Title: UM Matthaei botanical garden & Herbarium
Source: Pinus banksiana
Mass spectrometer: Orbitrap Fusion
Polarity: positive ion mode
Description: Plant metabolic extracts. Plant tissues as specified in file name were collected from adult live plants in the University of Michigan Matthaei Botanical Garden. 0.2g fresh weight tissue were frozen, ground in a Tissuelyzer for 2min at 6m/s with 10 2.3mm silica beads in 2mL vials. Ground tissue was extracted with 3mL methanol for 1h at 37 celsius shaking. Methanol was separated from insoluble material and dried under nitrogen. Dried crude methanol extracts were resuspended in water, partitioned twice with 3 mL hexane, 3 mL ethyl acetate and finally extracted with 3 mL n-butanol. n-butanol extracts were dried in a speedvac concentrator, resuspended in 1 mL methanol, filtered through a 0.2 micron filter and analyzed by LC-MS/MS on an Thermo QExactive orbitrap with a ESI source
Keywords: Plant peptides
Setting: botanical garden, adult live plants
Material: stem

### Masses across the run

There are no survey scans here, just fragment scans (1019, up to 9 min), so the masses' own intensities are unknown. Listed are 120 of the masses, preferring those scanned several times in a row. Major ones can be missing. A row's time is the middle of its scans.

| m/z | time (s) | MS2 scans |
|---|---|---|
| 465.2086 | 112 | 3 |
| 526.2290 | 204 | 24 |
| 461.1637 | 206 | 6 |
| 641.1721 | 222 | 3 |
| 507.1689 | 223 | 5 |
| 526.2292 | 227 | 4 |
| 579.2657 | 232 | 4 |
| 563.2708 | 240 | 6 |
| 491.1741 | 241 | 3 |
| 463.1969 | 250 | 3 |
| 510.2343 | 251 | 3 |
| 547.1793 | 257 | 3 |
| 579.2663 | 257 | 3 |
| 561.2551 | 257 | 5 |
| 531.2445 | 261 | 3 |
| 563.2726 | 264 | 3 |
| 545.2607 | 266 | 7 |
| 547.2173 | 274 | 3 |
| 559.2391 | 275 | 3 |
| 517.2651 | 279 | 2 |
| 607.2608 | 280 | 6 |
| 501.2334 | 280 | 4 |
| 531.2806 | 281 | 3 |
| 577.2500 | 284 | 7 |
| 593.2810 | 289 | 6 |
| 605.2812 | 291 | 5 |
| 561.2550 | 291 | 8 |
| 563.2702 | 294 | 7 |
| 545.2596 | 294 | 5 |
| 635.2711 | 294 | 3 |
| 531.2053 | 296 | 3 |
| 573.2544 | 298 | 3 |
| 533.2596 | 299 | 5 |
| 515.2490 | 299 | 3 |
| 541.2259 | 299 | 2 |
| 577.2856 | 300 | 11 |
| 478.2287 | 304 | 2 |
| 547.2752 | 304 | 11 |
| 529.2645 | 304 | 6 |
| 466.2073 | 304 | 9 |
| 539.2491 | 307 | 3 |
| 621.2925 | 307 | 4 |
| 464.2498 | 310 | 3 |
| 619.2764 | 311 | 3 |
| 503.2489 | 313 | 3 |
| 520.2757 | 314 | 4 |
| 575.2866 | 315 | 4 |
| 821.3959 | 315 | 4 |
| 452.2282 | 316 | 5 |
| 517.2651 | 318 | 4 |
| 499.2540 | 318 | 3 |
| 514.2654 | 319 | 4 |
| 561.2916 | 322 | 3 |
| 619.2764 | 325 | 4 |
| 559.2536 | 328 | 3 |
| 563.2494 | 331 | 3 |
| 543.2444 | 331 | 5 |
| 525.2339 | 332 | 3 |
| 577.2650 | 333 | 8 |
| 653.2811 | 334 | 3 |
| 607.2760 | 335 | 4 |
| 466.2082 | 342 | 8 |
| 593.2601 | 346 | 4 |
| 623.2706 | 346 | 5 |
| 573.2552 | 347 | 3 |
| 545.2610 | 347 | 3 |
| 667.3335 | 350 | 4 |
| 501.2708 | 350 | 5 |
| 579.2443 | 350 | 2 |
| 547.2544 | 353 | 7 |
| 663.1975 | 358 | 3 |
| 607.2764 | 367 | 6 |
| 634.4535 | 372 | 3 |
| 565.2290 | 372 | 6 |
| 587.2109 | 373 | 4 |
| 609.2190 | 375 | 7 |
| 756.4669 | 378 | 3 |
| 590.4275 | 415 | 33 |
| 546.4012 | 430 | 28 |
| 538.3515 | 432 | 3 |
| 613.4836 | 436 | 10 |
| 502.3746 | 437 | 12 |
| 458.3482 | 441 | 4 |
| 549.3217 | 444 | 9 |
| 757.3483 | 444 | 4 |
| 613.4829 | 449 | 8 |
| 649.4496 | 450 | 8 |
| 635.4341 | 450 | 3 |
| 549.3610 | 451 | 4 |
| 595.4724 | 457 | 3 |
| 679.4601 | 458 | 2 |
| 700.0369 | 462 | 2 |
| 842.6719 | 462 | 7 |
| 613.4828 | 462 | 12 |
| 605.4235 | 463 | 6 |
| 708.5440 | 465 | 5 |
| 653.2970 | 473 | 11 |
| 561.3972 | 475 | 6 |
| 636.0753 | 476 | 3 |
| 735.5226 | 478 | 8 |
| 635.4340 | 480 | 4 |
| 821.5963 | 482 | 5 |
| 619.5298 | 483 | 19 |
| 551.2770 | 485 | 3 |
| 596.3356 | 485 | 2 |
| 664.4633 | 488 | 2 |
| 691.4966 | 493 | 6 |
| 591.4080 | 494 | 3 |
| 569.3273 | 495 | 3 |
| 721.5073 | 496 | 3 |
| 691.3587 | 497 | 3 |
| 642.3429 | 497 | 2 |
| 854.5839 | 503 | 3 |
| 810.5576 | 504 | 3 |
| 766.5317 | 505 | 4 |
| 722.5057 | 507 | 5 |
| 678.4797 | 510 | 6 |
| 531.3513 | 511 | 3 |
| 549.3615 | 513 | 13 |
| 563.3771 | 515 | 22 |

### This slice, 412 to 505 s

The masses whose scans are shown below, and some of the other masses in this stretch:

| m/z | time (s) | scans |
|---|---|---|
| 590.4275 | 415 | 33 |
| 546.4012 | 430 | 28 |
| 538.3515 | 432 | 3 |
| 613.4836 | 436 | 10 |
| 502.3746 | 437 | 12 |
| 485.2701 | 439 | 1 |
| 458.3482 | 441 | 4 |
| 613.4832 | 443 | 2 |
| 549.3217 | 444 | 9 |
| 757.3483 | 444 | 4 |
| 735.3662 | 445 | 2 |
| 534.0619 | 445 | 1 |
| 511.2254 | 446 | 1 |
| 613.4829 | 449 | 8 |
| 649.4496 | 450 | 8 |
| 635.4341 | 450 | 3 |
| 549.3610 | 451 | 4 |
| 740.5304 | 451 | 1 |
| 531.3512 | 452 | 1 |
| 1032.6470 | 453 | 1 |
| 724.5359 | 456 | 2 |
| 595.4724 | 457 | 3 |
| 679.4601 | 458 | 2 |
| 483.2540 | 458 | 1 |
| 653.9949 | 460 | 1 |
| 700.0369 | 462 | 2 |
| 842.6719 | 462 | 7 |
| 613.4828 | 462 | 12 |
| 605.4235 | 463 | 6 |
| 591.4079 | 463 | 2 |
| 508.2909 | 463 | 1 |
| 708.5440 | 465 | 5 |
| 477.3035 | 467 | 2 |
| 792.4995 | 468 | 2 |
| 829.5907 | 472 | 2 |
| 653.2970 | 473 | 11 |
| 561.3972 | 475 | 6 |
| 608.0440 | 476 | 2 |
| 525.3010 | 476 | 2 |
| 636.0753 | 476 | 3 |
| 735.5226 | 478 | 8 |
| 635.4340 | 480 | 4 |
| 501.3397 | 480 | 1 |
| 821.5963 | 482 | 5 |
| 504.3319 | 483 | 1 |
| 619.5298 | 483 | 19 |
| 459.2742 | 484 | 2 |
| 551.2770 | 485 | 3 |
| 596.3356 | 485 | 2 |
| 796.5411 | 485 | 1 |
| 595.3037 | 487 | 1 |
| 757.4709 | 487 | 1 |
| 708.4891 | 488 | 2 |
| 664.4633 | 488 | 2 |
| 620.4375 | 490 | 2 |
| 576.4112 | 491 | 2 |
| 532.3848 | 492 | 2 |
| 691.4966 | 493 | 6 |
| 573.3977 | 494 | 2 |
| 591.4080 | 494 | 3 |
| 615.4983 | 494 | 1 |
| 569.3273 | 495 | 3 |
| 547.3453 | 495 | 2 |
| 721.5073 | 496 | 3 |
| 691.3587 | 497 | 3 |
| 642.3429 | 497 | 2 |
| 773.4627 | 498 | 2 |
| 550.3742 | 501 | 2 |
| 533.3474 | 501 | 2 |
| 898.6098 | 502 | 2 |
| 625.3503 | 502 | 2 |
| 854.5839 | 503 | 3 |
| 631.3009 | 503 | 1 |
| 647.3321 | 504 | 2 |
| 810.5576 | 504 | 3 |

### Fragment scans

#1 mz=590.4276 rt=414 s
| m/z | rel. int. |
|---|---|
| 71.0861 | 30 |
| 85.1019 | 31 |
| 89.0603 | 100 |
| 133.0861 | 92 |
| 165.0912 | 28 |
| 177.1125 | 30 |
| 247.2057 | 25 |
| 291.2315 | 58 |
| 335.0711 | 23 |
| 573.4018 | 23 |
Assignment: Tentatively CCCCCCCCCc1ccc(OCCOCCOCCOCCOCCOCCOCCOCCO)cc1 or a related isomer (C31H56O9, [M+NH4]+). Estimated probability 0.52. Likely class: Phenol ethers.
Peak formulas, by exact mass: 71.0861 C5H11+; 85.1019 C6H13+; 165.0912 C10H13O2+; 247.2057 C17H27O+; 291.2315 C19H31O2+; 573.4018 C31H57O9+ loss of NH3
Ranked candidates for C31H56O9 [M+NH4]+: 0.30 CCCCCCCCCc1ccc(OCCOCCOCCOCCOCCOCCOCCOCCO)cc1; 0.20 CCCCCCC(C)(C)c1ccc(OCCOCCOCCOCCOCCOCCOCCOCCO)cc1; 0.50 other

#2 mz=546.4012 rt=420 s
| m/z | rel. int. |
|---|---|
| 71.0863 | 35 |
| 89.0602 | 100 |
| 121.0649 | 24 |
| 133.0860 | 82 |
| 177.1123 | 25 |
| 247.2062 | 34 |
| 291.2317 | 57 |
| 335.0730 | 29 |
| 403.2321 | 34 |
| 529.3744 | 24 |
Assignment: Tentatively CCCCCCCCCc1ccc(OCCOCCOCCOCCOCCOCCOCCO)cc1 or a related isomer (C29H52O8, [M+NH4]+). Estimated probability 0.52. Likely class: Benzene and substituted derivatives.
Peak formulas, by exact mass: 71.0863 C5H11+; 121.0649 C8H9O+; 247.2062 C17H27O+; 291.2317 C19H31O2+; 403.2321 C20H35O8+ loss of C9H21N; 529.3744 C29H53O8+ loss of NH3
Ranked candidates for C29H52O8 [M+NH4]+: 0.21 CCCCCCCCCc1ccc(OCCOCCOCCOCCOCCOCCOCCO)cc1; 0.18 CCCCCCC(C)(C)c1ccc(OCCOCCOCCOCCOCCOCCOCCO)cc1; 0.61 other

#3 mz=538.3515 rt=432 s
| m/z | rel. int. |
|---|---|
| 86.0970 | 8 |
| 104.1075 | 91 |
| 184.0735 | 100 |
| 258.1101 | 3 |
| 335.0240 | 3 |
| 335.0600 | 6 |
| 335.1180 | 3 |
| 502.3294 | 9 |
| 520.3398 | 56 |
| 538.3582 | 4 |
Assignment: Likely the lipid LPC 18:1;O (C26H52NO8P, [M+H]+). Estimated probability 0.89.
Peak formulas, by exact mass: 86.0970 C5H12N+; 104.1075 C5H14NO+; 184.0735 C5H15NO4P+; 502.3294 C26H49NO6P+ loss of 2 H2O; 520.3398 C26H51NO7P+ loss of H2O

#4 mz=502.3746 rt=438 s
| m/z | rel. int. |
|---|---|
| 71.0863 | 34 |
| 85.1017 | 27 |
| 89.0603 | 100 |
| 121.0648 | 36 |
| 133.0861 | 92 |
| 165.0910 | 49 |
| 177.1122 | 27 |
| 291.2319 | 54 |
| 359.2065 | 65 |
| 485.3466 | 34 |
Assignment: Likely formula C27H48O7 ([M+NH4]+, ion C27H52NO7+). Estimated probability 0.98. Likely class: Benzene and substituted derivatives.
Peak formulas, by exact mass: 71.0863 C5H11+; 85.1017 C6H13+; 121.0648 C8H9O+; 165.0910 C10H13O2+; 359.2065 C18H31O7+ loss of C9H21N; 485.3466 C27H49O7+ loss of NH3
Ranked candidates for C27H48O7 [M+NH4]+: 0.21 CCCCCCC(C)(C)c1ccc(OCCOCCOCCOCCOCCOCCO)cc1; 0.14 CCCCCCCCCc1ccc(OCCOCCOCCOCCOCCOCCO)cc1; 0.65 other

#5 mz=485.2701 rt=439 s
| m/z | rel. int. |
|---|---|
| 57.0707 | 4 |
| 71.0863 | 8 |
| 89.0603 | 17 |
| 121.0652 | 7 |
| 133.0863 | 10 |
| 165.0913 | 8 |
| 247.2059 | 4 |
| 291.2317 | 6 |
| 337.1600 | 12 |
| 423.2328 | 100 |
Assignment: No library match. Candidate ion formulas, none certain: C20H41N2O11+ 0.45. Fragments with one fitting formula: 133.0863 C6H13O3+, 121.0652 C8H9O+, 89.0603 C4H9O2+, 71.0863 C5H11+.

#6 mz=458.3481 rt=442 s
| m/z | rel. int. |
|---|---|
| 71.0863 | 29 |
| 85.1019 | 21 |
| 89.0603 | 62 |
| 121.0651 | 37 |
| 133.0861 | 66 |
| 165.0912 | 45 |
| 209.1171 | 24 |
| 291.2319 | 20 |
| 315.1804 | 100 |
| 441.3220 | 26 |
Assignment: Likely formula C25H44O6 ([M+NH4]+, ion C25H48NO6+). Estimated probability 0.99. Likely class: Benzene and substituted derivatives.
Peak formulas, by exact mass: 71.0863 C5H11+; 85.1019 C6H13+; 121.0651 C8H9O+; 165.0912 C10H13O2+; 209.1171 C12H17O3+; 315.1804 C16H27O6+ loss of C9H21N; 441.3220 C25H45O6+ loss of NH3
Ranked candidates for C25H44O6 [M+NH4]+: 0.28 CCCCCCC(C)(C)c1ccc(OCCOCCOCCOCCOCCO)cc1; 0.14 CCCCCCCCCc1ccc(OCCOCCOCCOCCOCCO)cc1; 0.58 other

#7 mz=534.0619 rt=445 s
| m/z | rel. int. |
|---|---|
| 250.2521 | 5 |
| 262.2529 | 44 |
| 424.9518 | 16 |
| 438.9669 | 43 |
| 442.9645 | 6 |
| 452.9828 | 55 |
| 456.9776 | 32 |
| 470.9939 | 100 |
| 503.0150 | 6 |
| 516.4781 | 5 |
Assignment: Reads as inorganic or metal-containing ion. Estimated probability 0.80.

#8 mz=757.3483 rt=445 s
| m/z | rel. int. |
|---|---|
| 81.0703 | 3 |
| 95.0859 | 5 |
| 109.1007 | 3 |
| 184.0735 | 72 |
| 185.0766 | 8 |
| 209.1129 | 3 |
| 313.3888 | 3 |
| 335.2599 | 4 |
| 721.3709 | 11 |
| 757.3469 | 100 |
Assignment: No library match. Formula: undetermined. Losses from the precursor: HCl to 721.3709. Fragments with one fitting formula: 95.0859 C7H11+.

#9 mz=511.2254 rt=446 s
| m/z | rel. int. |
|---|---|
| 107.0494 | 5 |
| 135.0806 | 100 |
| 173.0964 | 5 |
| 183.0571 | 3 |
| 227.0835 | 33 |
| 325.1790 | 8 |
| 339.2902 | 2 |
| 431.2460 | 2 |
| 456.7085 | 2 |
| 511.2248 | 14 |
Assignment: Likely formula C30H35ClO5 ([M+H]+, ion C30H36ClO5+). Estimated probability 0.76. Likely class: Benzene and substituted derivatives.
Peak formulas, by exact mass: 107.0494 C7H7O+; 135.0806 C9H11O+; 173.0964 C12H13O+; 227.0835 C12H16ClO2+; 511.2248 precursor

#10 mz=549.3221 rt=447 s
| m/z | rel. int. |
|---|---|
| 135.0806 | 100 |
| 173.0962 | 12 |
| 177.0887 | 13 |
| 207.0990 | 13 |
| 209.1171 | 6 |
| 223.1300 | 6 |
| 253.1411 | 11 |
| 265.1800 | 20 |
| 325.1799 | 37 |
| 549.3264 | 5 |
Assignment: Ion formula probably C34H45O6+. Estimated probability 0.54.
Peak formulas, by exact mass: 135.0806 C9H11O+; 173.0962 C12H13O+; 209.1171 C12H17O3+; 265.1800 C16H25O3+; 325.1799 C21H25O3+; 549.3264 precursor

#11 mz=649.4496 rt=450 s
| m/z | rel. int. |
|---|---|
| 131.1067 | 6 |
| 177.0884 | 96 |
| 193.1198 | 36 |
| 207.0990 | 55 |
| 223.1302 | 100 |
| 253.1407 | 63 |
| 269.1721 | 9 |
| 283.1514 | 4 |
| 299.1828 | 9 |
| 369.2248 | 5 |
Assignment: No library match. Candidate ion formulas, none certain: C32H66NaO11+ 0.17.

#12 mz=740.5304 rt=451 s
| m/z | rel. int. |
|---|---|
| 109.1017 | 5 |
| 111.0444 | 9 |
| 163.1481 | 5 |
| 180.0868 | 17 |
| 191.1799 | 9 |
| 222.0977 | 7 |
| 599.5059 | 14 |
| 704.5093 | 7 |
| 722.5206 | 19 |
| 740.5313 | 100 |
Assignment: Tentatively CC(C(O)C(O)C(O)C(O)C(O)COC1C(N)C(O)C(O)C1(O)CO)C1CCC2(C)C1CCC1(C)C2CCC2C3(C)CCCC(C)(C)C3CCC21C (C41H73NO10, [M+H]+). Estimated probability 0.63. Likely class: Prenol lipids.
Peak formulas, by exact mass: 109.1017 C8H13+; 111.0444 C6H7O2+; 163.1481 C12H19+; 180.0868 C6H14NO5+; 191.1799 C14H23+; 222.0977 C8H16NO6+; 599.5059 C39H67O4+ loss of C2H7NO6; 704.5093 C41H70NO8+ loss of 2 H2O; 722.5206 C41H72NO9+ loss of H2O; 740.5313 precursor
Ranked candidates for C41H73NO10 [M+H]+: 0.63 CC(C(O)C(O)C(O)C(O)C(O)COC1C(N)C(O)C(O)C1(O)CO)C1CCC2(C)C1CCC1(C)C2CCC2C3(C)CCCC(C)(C)C3CCC21C; 0.37 other

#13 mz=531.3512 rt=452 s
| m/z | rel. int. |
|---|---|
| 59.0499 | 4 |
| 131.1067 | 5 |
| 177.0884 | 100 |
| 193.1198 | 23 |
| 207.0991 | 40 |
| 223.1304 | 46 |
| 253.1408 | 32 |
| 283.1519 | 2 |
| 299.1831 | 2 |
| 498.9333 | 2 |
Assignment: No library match. Candidate ion formulas, none certain: C26H52NaO9+ 0.11.

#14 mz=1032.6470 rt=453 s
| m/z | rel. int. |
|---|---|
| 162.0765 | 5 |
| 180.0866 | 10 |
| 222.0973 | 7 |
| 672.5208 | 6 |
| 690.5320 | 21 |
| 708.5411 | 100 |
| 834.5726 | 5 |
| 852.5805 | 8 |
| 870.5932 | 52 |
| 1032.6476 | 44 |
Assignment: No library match. Formula: undetermined. Losses from the precursor: C6H10O5 to 870.5932, C12H20O10 to 708.5411.

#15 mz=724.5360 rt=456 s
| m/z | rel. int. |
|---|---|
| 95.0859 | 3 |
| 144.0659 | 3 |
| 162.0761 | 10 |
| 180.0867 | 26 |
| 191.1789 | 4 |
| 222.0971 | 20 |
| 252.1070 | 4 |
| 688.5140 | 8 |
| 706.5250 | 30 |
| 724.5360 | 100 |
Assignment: Tentatively Bacteriohopanepentol ether, CC(CC(O)C(O)C(O)C(O)COC1C(N)C(O)C(O)C1(O)CO)C1CCC2(C)C1CCC1(C)C2CCC2C3(C)CCCC(C)(C)C3CCC21C or a related isomer (C41H73NO9, [M+H]+). Estimated probability 0.52. Likely class: Prenol lipids.
Peak formulas, by exact mass: 95.0859 C7H11+; 144.0659 C6H10NO3+; 162.0761 C6H12NO4+; 180.0867 C6H14NO5+; 191.1789 C14H23+; 222.0971 C8H16NO6+; 252.1070 C9H18NO7+; 688.5140 C41H70NO7+ loss of 2 H2O; 706.5250 C41H72NO8+ loss of H2O; 724.5360 precursor
Ranked candidates for C41H73NO9 [M+H]+: 0.43 Bacteriohopanepentol ether, CC(CC(O)C(O)C(O)C(O)COC1C(N)C(O)C(O)C1(O)CO)C1CCC2(C)C1CCC1(C)C2CCC2C3(C)CCCC(C)(C)C3CCC21C; 0.57 other

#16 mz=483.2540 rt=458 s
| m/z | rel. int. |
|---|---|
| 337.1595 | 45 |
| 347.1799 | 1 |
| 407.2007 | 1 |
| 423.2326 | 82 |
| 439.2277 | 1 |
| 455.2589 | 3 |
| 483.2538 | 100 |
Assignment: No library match. Candidate ion formulas, none certain: C32H35O4+ 0.52; C20H39N2O11+ 0.19. The first would be C32H34O4 as [M+H]+. Assuming C32H35O4+: fragments: 423.2326 C30H31O2+, 337.1595 C25H21O+. Losses from the precursor: C2H4O2 to 423.2326.

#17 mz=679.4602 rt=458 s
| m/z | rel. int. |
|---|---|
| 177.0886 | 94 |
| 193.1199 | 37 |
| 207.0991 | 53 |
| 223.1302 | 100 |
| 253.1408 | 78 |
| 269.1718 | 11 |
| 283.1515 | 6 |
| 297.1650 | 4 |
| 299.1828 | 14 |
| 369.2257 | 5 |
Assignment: [M+Na]+ of C33H68O12, probably PPG (11), CC(O)COC(C)COC(C)COC(C)COC(C)COC(C)COC(C)COC(C)COC(C)COC(C)COC(C)CO. Estimated probability 0.83. Likely class: Organooxygen compounds. This ion alone may not settle the call.
Peak formulas, by exact mass: 269.1718 C13H26NaO4+; 299.1828 C14H28NaO5+

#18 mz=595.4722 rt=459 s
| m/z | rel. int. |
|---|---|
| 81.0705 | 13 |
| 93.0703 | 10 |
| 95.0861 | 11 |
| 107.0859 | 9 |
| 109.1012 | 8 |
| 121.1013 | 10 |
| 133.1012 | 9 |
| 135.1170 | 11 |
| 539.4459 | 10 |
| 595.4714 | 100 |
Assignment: Ion formula C39H63O4+; adduct and structure open. Estimated probability 1.00. Likely class: Glycerolipids.
Peak formulas, by exact mass: 81.0705 C6H9+; 93.0703 C7H9+; 95.0861 C7H11+; 107.0859 C8H11+; 109.1012 C8H13+; 121.1013 C9H13+; 133.1012 C10H13+; 135.1170 C10H15+; 539.4459 C36H59O3+ loss of C3H4O; 595.4714 precursor

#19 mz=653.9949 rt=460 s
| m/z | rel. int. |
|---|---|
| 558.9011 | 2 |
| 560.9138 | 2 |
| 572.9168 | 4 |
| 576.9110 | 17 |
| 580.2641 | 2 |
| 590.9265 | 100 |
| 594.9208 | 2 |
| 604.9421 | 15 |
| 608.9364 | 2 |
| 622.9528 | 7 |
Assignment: Reads as inorganic or metal-containing ion. Estimated probability 0.80.

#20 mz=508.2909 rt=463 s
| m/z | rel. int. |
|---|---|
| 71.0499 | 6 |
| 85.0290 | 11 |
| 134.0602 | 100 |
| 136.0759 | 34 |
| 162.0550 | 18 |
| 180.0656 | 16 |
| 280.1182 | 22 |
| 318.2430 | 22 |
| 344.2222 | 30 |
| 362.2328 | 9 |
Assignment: Likely formula C27H41NO8 ([M+H]+, ion C27H42NO8+). Estimated probability 0.93.
Peak formulas, by exact mass: 71.0499 C4H7O+; 85.0290 C4H5O2+; 134.0602 C8H8NO+; 136.0759 C8H10NO+; 162.0550 C9H8NO2+; 180.0656 C9H10NO3+; 280.1182 C14H18NO5+; 318.2430 C20H32NO2+ loss of C7H10O6; 344.2222 C21H30NO3+ loss of C6H12O5; 362.2328 C21H32NO4+ loss of C6H10O4
Ranked candidates for C27H41NO8 [M+H]+: 0.19 CCCCCCCCCCCC(=O)NC(=Cc1ccc(OC2OC(C)C(O)C(O)C2O)cc1)C(=O)O (in silico); 0.81 other

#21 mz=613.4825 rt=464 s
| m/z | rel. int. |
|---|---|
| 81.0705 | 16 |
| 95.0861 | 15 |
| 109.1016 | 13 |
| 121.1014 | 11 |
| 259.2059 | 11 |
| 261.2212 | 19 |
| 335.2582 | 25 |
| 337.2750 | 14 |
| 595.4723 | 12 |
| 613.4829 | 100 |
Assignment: Likely formula C39H64O5 ([M+H]+, ion C39H65O5+). Estimated probability 0.98. Likely class: Glycerolipids.
Peak formulas, by exact mass: 81.0705 C6H9+; 95.0861 C7H11+; 109.1016 C8H13+; 121.1014 C9H13+; 259.2059 C18H27O+; 261.2212 C18H29O+; 335.2582 C21H35O3+; 337.2750 C21H37O3+; 595.4723 C39H63O4+ loss of H2O; 613.4829 precursor

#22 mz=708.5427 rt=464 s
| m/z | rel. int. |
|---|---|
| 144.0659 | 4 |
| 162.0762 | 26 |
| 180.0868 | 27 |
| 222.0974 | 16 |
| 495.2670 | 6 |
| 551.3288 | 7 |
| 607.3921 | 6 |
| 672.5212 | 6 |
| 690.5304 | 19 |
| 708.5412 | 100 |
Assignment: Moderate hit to Bacteriohopanetetrol carbapseudopentose ether, CC(CCC(O)C(O)C(O)COC1C(N)C(O)C(O)C1(O)CO)C1CCC2(C)C1CCC1(C)C2CCC2C3(C)CCCC(C)(C)C3CCC21C; C41H73NO8 as [M+H]+. The formula is firmer than the structure. (Prenol lipids).
Peak formulas, by exact mass: 144.0659 C6H10NO3+; 162.0762 C6H12NO4+; 180.0868 C6H14NO5+; 222.0974 C8H16NO6+; 690.5304 C41H72NO7+ loss of H2O; 708.5412 precursor

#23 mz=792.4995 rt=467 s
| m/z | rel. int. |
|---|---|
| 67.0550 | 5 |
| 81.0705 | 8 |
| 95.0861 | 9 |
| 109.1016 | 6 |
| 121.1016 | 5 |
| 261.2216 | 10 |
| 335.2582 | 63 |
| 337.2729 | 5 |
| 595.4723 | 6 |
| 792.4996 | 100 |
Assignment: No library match. Formula: undetermined. Fragments with one fitting formula: 121.1016 C9H13+, 109.1016 C8H13+, 95.0861 C7H11+, 81.0705 C6H9+, 67.0550 C5H7+.

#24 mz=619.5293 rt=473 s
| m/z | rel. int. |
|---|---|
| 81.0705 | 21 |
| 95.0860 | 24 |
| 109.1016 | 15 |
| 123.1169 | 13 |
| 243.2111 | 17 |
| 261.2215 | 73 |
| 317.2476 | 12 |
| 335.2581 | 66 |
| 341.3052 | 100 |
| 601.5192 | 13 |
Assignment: Likely formula C39H70O5 ([M+H]+, ion C39H71O5+). Estimated probability 1.00. Likely class: Glycerolipids.
Peak formulas, by exact mass: 81.0705 C6H9+; 95.0860 C7H11+; 109.1016 C8H13+; 123.1169 C9H15+; 243.2111 C18H27+; 261.2215 C18H29O+; 317.2476 C21H33O2+; 335.2581 C21H35O3+; 341.3052 C21H41O3+; 601.5192 C39H69O4+ loss of H2O

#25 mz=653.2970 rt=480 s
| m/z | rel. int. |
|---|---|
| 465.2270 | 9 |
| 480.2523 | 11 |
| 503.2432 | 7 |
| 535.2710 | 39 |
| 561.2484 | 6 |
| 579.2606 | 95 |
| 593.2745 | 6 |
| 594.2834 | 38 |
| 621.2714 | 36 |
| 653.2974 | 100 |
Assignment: Likely formula C37H40N4O7 ([M+H]+, ion C37H41N4O7+). Estimated probability 0.95. Likely class: Tetrapyrroles and derivatives.
Peak formulas, by exact mass: 561.2484 C34H33N4O4+ loss of C3H8O3; 579.2606 C34H35N4O5+ loss of C3H6O2; 593.2745 C35H37N4O5+ loss of C2H4O2; 621.2714 C36H37N4O6+ loss of CH4O; 653.2974 precursor
Ranked candidates for C37H40N4O7 [M+H]+: 0.30 C=Cc1c(C)c2cc3nc(c4c5nc(cc6[nH]c(cc1[nH]2)c(C)c6CC)C(C)=C5C(=O)OC4(OC)C(=O)OC)C(CCC(=O)OC)C3C; 0.24 C=Cc1c2[nH]c(c1C)C=C1N=C(C(=C(O)C(=O)OC)C3=NC(=CC4=NC(=C2)C(C)=C4CC)C(C)=C3C(=O)OC)C(CCC(=O)OC)C1C; 0.03 CCC1=C(C=O)c2cc3[nH]c(cc4nc(c5c6[nH]c(cc1n2)c(C)c6C(=O)C5(OC)C(=O)OC)C(CCC(=O)OC)C4C)c(C)c3CC (in silico); 0.43 other

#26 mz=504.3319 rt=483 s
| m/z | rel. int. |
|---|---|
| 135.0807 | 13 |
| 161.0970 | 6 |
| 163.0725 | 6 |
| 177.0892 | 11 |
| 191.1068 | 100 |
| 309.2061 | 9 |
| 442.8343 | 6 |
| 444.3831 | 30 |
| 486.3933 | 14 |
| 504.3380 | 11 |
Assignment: Likely formula C29H42O6 ([M+NH4]+, ion C29H46NO6+). Estimated probability 0.94. Likely class: Benzene and substituted derivatives.
Peak formulas, by exact mass: 135.0807 C9H11O+; 161.0970 C11H13O+; 191.1068 C12H15O2+; 309.2061 C18H29O4+ loss of C11H17NO2; 504.3380 precursor

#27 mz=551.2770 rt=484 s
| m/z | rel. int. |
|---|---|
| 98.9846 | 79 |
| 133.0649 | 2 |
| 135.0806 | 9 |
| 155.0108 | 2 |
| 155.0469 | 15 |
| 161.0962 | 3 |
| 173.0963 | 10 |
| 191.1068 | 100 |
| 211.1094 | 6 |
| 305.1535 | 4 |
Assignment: Likely formula C29H43O8P ([M+H]+, ion C29H44O8P+). Estimated probability 0.91.
Peak formulas, by exact mass: 98.9846 H4O4P+; 135.0806 C9H11O+; 155.0469 C4H12O4P+; 173.0963 C12H13O+; 191.1068 C12H15O2+; 211.1094 C8H20O4P+
Ranked candidates for C29H43O8P [M+H]+: 0.20 CCCCOP(=O)(OCCCC)OCC(O)COc1ccc(C(C)(C)c2ccc(OCC3CO3)cc2)cc1 (in silico); 0.80 other

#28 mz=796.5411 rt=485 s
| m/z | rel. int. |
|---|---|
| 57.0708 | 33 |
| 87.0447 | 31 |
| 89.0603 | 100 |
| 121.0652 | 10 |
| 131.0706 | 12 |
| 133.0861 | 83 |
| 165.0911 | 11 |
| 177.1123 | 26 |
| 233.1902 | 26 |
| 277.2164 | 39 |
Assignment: Likely formula C40H74O14 ([M+NH4]+, ion C40H78NO14+). Estimated probability 0.98. Likely class: Benzene and substituted derivatives.
Peak formulas, by exact mass: 57.0708 C4H9+; 87.0447 C4H7O2+; 89.0603 C4H9O2+; 121.0652 C8H9O+; 131.0706 C6H11O3+; 133.0861 C6H13O3+; 165.0911 C10H13O2+; 177.1123 C8H17O4+; 233.1902 C16H25O+; 277.2164 C18H29O2+
Ranked candidates for C40H74O14 [M+NH4]+: 0.48 Triton X-100.13, CC(C)(C)CC(C)(C)c1ccc(OCCOCCOCCOCCOCCOCCOCCOCCOCCOCCOCCOCCOCCO)cc1; 0.15 CCCCCCCCc1ccc(OCCOCCOCCOCCOCCOCCOCCOCCOCCOCCOCCOCCOCCO)cc1; 0.37 other

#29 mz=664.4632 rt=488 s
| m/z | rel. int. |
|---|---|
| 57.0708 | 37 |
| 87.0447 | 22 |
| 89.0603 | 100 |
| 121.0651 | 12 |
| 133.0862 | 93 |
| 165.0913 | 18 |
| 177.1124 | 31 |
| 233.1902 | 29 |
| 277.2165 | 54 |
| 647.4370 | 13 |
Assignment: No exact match. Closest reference: Nonoxynol-9, CCCCCCCCCc1ccc(OCCOCCOCCOCCOCCOCCOCCOCCOCCO)cc1 ([M+NH4]+ 634.4525), shifted by +30.0106 (+CH2O). 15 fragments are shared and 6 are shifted. Likely C34H62O11, observed as [M+NH4]+. The link is tentative.
Peak formulas, by exact mass: 57.0708 C4H9+; 87.0447 C4H7O2+; 89.0603 C4H9O2+; 121.0651 C8H9O+; 133.0862 C6H13O3+; 165.0913 C10H13O2+; 177.1124 C8H17O4+; 277.2165 C18H29O2+; 647.4370 C34H63O11+ loss of NH3

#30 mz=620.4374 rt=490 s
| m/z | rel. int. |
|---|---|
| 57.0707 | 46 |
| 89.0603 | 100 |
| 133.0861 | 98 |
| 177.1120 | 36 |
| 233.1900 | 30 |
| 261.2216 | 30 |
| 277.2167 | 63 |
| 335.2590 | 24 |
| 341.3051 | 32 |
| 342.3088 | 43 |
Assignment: Level 3: related to the [M+NH4]+ ion of Nonoxynol-9, CCCCCCCCCc1ccc(OCCOCCOCCOCCOCCOCCOCCOCCOCCO)cc1, with -CH2 (-14.0157 Da). (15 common, 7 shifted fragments) Formula C32H58O10, [M+NH4]+. The scaffold is a hypothesis.
Peak formulas, by exact mass: 57.0707 C4H9+; 89.0603 C4H9O2+; 133.0861 C6H13O3+; 177.1120 C8H17O4+; 233.1900 C16H25O+; 277.2167 C18H29O2+; 335.2590 C21H35O3+

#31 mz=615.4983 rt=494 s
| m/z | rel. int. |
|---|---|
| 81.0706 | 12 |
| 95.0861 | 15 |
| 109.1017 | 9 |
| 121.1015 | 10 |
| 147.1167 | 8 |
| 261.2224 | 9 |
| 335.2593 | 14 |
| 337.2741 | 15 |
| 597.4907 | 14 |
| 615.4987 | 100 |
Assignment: Likely formula C39H66O5 ([M+H]+, ion C39H67O5+). Estimated probability 0.95. Likely class: Glycerolipids.
Peak formulas, by exact mass: 81.0706 C6H9+; 95.0861 C7H11+; 109.1017 C8H13+; 121.1015 C9H13+; 147.1167 C11H15+; 261.2224 C18H29O+; 335.2593 C21H35O3+; 337.2741 C21H37O3+; 597.4907 C39H65O4+ loss of H2O; 615.4987 precursor

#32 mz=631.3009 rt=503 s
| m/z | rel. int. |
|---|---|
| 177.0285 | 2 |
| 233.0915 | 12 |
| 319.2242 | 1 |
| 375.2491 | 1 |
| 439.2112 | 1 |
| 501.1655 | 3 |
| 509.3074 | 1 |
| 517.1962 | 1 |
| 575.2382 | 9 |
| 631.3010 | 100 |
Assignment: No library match. Candidate ion formulas, none certain: C32H49NaO9P+ 0.16. Losses from the precursor: C4H8 to 575.2382.

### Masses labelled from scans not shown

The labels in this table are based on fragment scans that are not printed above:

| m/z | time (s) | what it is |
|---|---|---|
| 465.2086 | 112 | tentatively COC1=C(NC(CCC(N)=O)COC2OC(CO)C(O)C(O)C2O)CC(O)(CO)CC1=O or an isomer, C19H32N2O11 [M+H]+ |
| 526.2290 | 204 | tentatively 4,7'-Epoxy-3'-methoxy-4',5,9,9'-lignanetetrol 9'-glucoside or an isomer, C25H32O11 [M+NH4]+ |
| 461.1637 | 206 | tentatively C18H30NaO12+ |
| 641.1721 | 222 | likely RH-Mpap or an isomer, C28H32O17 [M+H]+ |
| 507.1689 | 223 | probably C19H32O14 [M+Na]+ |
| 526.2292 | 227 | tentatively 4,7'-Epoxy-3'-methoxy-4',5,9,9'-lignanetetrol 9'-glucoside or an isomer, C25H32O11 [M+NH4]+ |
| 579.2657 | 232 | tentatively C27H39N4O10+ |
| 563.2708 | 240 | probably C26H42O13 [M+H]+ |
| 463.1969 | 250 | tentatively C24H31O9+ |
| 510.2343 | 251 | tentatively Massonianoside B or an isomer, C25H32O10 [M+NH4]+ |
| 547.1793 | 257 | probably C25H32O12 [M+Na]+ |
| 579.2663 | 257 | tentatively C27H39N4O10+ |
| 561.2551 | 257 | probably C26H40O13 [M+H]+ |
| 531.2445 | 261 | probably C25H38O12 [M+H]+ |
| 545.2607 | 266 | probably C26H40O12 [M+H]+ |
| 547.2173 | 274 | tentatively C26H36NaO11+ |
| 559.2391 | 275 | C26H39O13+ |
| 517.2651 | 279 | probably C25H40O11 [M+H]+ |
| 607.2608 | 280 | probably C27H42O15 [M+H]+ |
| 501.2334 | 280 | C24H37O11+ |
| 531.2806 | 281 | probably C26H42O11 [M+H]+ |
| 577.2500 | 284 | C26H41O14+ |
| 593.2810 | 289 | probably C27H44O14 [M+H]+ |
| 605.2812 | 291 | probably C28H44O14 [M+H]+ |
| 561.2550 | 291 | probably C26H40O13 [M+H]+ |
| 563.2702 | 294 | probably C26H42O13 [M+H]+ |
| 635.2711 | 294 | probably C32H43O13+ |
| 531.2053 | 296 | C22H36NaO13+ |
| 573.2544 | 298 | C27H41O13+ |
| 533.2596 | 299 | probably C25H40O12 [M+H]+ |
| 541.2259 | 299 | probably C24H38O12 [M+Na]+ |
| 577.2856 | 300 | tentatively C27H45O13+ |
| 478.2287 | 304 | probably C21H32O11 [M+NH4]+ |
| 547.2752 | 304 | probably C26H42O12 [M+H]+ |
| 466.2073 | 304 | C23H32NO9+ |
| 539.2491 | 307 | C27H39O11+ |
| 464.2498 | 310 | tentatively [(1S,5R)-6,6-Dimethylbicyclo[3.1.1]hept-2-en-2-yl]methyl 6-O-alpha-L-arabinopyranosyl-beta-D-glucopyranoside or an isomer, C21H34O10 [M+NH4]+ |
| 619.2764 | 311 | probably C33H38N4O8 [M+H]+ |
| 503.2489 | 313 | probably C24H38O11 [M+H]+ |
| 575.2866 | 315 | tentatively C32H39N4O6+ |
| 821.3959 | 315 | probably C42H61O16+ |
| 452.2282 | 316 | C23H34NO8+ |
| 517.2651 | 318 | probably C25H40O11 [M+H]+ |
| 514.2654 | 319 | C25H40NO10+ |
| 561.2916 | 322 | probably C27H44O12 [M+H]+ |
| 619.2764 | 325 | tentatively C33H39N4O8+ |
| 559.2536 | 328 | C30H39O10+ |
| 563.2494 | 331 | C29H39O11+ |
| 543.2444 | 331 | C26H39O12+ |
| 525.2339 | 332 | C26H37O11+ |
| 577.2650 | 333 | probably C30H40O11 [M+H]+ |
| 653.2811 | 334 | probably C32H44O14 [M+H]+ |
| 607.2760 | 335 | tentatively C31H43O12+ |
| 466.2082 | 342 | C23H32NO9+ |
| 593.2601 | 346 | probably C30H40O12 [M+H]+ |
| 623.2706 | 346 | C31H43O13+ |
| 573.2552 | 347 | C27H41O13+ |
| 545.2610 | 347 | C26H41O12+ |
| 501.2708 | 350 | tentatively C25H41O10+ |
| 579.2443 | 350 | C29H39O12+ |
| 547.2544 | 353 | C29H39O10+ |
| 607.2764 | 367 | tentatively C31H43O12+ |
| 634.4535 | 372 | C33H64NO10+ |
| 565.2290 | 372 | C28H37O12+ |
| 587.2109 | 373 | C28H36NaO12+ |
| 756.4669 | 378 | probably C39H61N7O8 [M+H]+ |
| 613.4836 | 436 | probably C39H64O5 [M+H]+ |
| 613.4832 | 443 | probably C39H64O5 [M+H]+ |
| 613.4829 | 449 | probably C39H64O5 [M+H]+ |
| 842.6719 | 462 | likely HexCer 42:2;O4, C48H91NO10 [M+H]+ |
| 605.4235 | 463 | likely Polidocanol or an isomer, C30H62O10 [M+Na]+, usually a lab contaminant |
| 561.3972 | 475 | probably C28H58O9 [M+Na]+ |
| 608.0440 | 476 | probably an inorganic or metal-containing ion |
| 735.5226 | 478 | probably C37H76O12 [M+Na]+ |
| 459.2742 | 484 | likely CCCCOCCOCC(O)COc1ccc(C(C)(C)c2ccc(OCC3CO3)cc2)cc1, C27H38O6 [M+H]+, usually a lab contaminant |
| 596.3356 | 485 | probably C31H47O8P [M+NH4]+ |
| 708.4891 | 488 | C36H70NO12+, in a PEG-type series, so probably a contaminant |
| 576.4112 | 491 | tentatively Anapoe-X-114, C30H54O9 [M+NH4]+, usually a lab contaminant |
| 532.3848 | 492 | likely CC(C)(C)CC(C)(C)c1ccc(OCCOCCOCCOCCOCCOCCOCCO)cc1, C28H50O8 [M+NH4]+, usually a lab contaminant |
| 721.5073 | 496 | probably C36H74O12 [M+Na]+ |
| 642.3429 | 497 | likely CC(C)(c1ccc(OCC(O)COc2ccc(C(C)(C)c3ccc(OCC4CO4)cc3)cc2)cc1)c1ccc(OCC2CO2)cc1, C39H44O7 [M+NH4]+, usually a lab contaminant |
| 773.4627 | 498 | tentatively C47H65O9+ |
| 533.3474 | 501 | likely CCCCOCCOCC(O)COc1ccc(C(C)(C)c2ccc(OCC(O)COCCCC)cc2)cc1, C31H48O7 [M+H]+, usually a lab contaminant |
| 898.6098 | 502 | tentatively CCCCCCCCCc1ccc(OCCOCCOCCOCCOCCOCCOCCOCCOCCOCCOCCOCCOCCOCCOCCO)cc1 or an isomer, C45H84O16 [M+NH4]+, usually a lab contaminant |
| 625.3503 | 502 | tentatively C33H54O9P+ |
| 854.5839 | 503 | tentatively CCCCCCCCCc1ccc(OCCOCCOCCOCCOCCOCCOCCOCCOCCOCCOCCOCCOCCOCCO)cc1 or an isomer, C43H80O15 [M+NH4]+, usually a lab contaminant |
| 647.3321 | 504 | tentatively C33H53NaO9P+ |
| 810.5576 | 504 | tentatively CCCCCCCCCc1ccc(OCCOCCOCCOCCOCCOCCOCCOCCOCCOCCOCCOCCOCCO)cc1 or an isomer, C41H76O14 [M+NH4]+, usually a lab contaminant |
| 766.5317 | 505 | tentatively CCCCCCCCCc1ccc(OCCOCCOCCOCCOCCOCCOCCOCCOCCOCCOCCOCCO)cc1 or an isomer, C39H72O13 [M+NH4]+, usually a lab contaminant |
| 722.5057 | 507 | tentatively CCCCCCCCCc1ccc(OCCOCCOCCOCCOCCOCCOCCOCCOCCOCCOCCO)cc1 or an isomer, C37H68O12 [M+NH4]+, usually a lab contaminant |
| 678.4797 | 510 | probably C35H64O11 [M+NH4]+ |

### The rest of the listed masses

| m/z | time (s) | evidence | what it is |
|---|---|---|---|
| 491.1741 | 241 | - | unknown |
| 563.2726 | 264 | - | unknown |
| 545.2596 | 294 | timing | probably [M+H-H2O]+ of the molecule that gives 563.2702 (C26H42O13) |
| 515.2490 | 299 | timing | probably [M+H-H2O]+ of the molecule that gives 533.2596 (C25H40O12) |
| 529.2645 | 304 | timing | probably [M+H-H2O]+ of the molecule that gives 547.2752 (C26H42O12) |
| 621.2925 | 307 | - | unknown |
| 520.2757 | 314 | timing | probably [M+NH4]+ of the molecule that gives 503.2489 (C24H38O11) |
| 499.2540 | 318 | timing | probably [M+H-H2O]+ of the molecule that gives 517.2651 (C25H40O11) |
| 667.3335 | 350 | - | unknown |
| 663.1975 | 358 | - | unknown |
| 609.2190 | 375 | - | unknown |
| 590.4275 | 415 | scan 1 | tentatively CCCCCCCCCc1ccc(OCCOCCOCCOCCOCCOCCOCCOCCO)cc1 or an isomer, C31H56O9 [M+NH4]+, usually a lab contaminant |
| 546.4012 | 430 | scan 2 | tentatively CCCCCCCCCc1ccc(OCCOCCOCCOCCOCCOCCOCCO)cc1 or an isomer, C29H52O8 [M+NH4]+, usually a lab contaminant |
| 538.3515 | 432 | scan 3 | likely LPC 18:1;O, C26H52NO8P [M+H]+ |
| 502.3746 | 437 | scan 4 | probably C27H48O7 [M+NH4]+ |
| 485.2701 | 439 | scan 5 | unknown |
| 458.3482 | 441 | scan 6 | probably C25H44O6 [M+NH4]+ |
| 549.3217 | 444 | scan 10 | tentatively C34H45O6+ |
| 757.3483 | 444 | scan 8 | unknown |
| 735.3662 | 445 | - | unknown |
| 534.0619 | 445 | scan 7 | probably an inorganic or metal-containing ion |
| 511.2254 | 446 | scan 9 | probably C30H35ClO5 [M+H]+ |
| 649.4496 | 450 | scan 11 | unknown |
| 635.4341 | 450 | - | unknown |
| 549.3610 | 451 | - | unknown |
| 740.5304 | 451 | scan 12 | tentatively CC(C(O)C(O)C(O)C(O)C(O)COC1C(N)C(O)C(O)C1(O)CO)C1CCC2(C)C1CCC1(C)C2CCC2C3(C)CCCC(C)(C)C3CCC21C, C41H73NO10 [M+H]+ |
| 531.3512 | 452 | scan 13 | unknown |
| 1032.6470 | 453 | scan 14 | unknown |
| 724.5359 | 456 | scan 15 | tentatively Bacteriohopanepentol ether or an isomer, C41H73NO9 [M+H]+ |
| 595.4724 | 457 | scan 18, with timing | probably [M+H-H2O]+ of the molecule that gives 613.4828 (C39H64O5) |
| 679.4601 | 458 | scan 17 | likely PPG (11), C33H68O12 [M+Na]+, usually a lab contaminant |
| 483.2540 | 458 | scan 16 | unknown |
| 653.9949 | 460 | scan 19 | probably an inorganic or metal-containing ion |
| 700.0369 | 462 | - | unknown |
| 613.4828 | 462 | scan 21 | probably C39H64O5 [M+H]+ |
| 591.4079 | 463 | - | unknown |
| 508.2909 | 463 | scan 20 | probably C27H41NO8 [M+H]+ |
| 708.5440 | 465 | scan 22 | tentatively Bacteriohopanetetrol carbapseudopentose ether or an isomer, C41H73NO8 [M+H]+ |
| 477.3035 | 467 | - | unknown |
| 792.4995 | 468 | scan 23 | unknown |
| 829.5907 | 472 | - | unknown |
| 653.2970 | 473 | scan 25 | probably C37H40N4O7 [M+H]+ |
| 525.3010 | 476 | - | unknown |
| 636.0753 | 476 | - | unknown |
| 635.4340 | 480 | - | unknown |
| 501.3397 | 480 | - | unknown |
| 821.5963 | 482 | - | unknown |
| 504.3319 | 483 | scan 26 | probably C29H42O6 [M+NH4]+ |
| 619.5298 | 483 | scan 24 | probably C39H70O5 [M+H]+ |
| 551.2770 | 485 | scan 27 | probably C29H43O8P [M+H]+ |
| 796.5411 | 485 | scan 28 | probably C40H74O14 [M+NH4]+, in a PEG-type series, so probably a contaminant |
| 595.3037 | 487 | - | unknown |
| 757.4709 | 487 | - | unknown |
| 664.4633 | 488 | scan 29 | probably C34H62O11 [M+NH4]+, in a PEG-type series, so probably a contaminant |
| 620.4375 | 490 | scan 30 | probably C32H58O10 [M+NH4]+, in a PEG-type series, so probably a contaminant |
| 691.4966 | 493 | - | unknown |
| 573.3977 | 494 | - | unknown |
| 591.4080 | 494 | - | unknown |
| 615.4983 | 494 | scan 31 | probably C39H66O5 [M+H]+ |
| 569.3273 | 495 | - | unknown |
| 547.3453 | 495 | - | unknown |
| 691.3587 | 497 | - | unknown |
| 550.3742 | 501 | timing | probably [M+NH4]+ of the molecule that gives 533.3474 (C31H48O7), usually a lab contaminant |
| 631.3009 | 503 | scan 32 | unknown |
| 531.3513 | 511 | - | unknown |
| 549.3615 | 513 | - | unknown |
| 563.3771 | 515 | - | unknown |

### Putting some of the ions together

- At 294 s, 2 masses probably come from one molecule, C26H42O13: 563.2702 [M+H]+ and 545.2596 [M+H-H2O]+.
- At 299 s, 2 masses probably come from one molecule, C25H40O12: 533.2596 [M+H]+ and 515.2490 [M+H-H2O]+.
- At 304 s, 2 masses probably come from one molecule, C26H42O12: 547.2752 [M+H]+ and 529.2645 [M+H-H2O]+.
- At 313 s, 2 masses probably come from one molecule, C24H38O11: 503.2489 [M+H]+ and 520.2757 [M+NH4]+.
- At 318 s, 2 masses probably come from one molecule, C25H40O11: 517.2651 [M+H]+ and 499.2540 [M+H-H2O]+.
- At 462 s, 2 masses probably come from one molecule, C39H64O5: 613.4828 [M+H]+ and 595.4724 [M+H-H2O]+.
- At 501 s, 2 masses probably come from one molecule, likely CCCCOCCOCC(O)COc1ccc(C(C)(C)c2ccc(OCC(O)COCCCC)cc2)cc1 (C31H48O7), usually a lab contaminant: 533.3474 [M+H]+ and 550.3742 [M+NH4]+.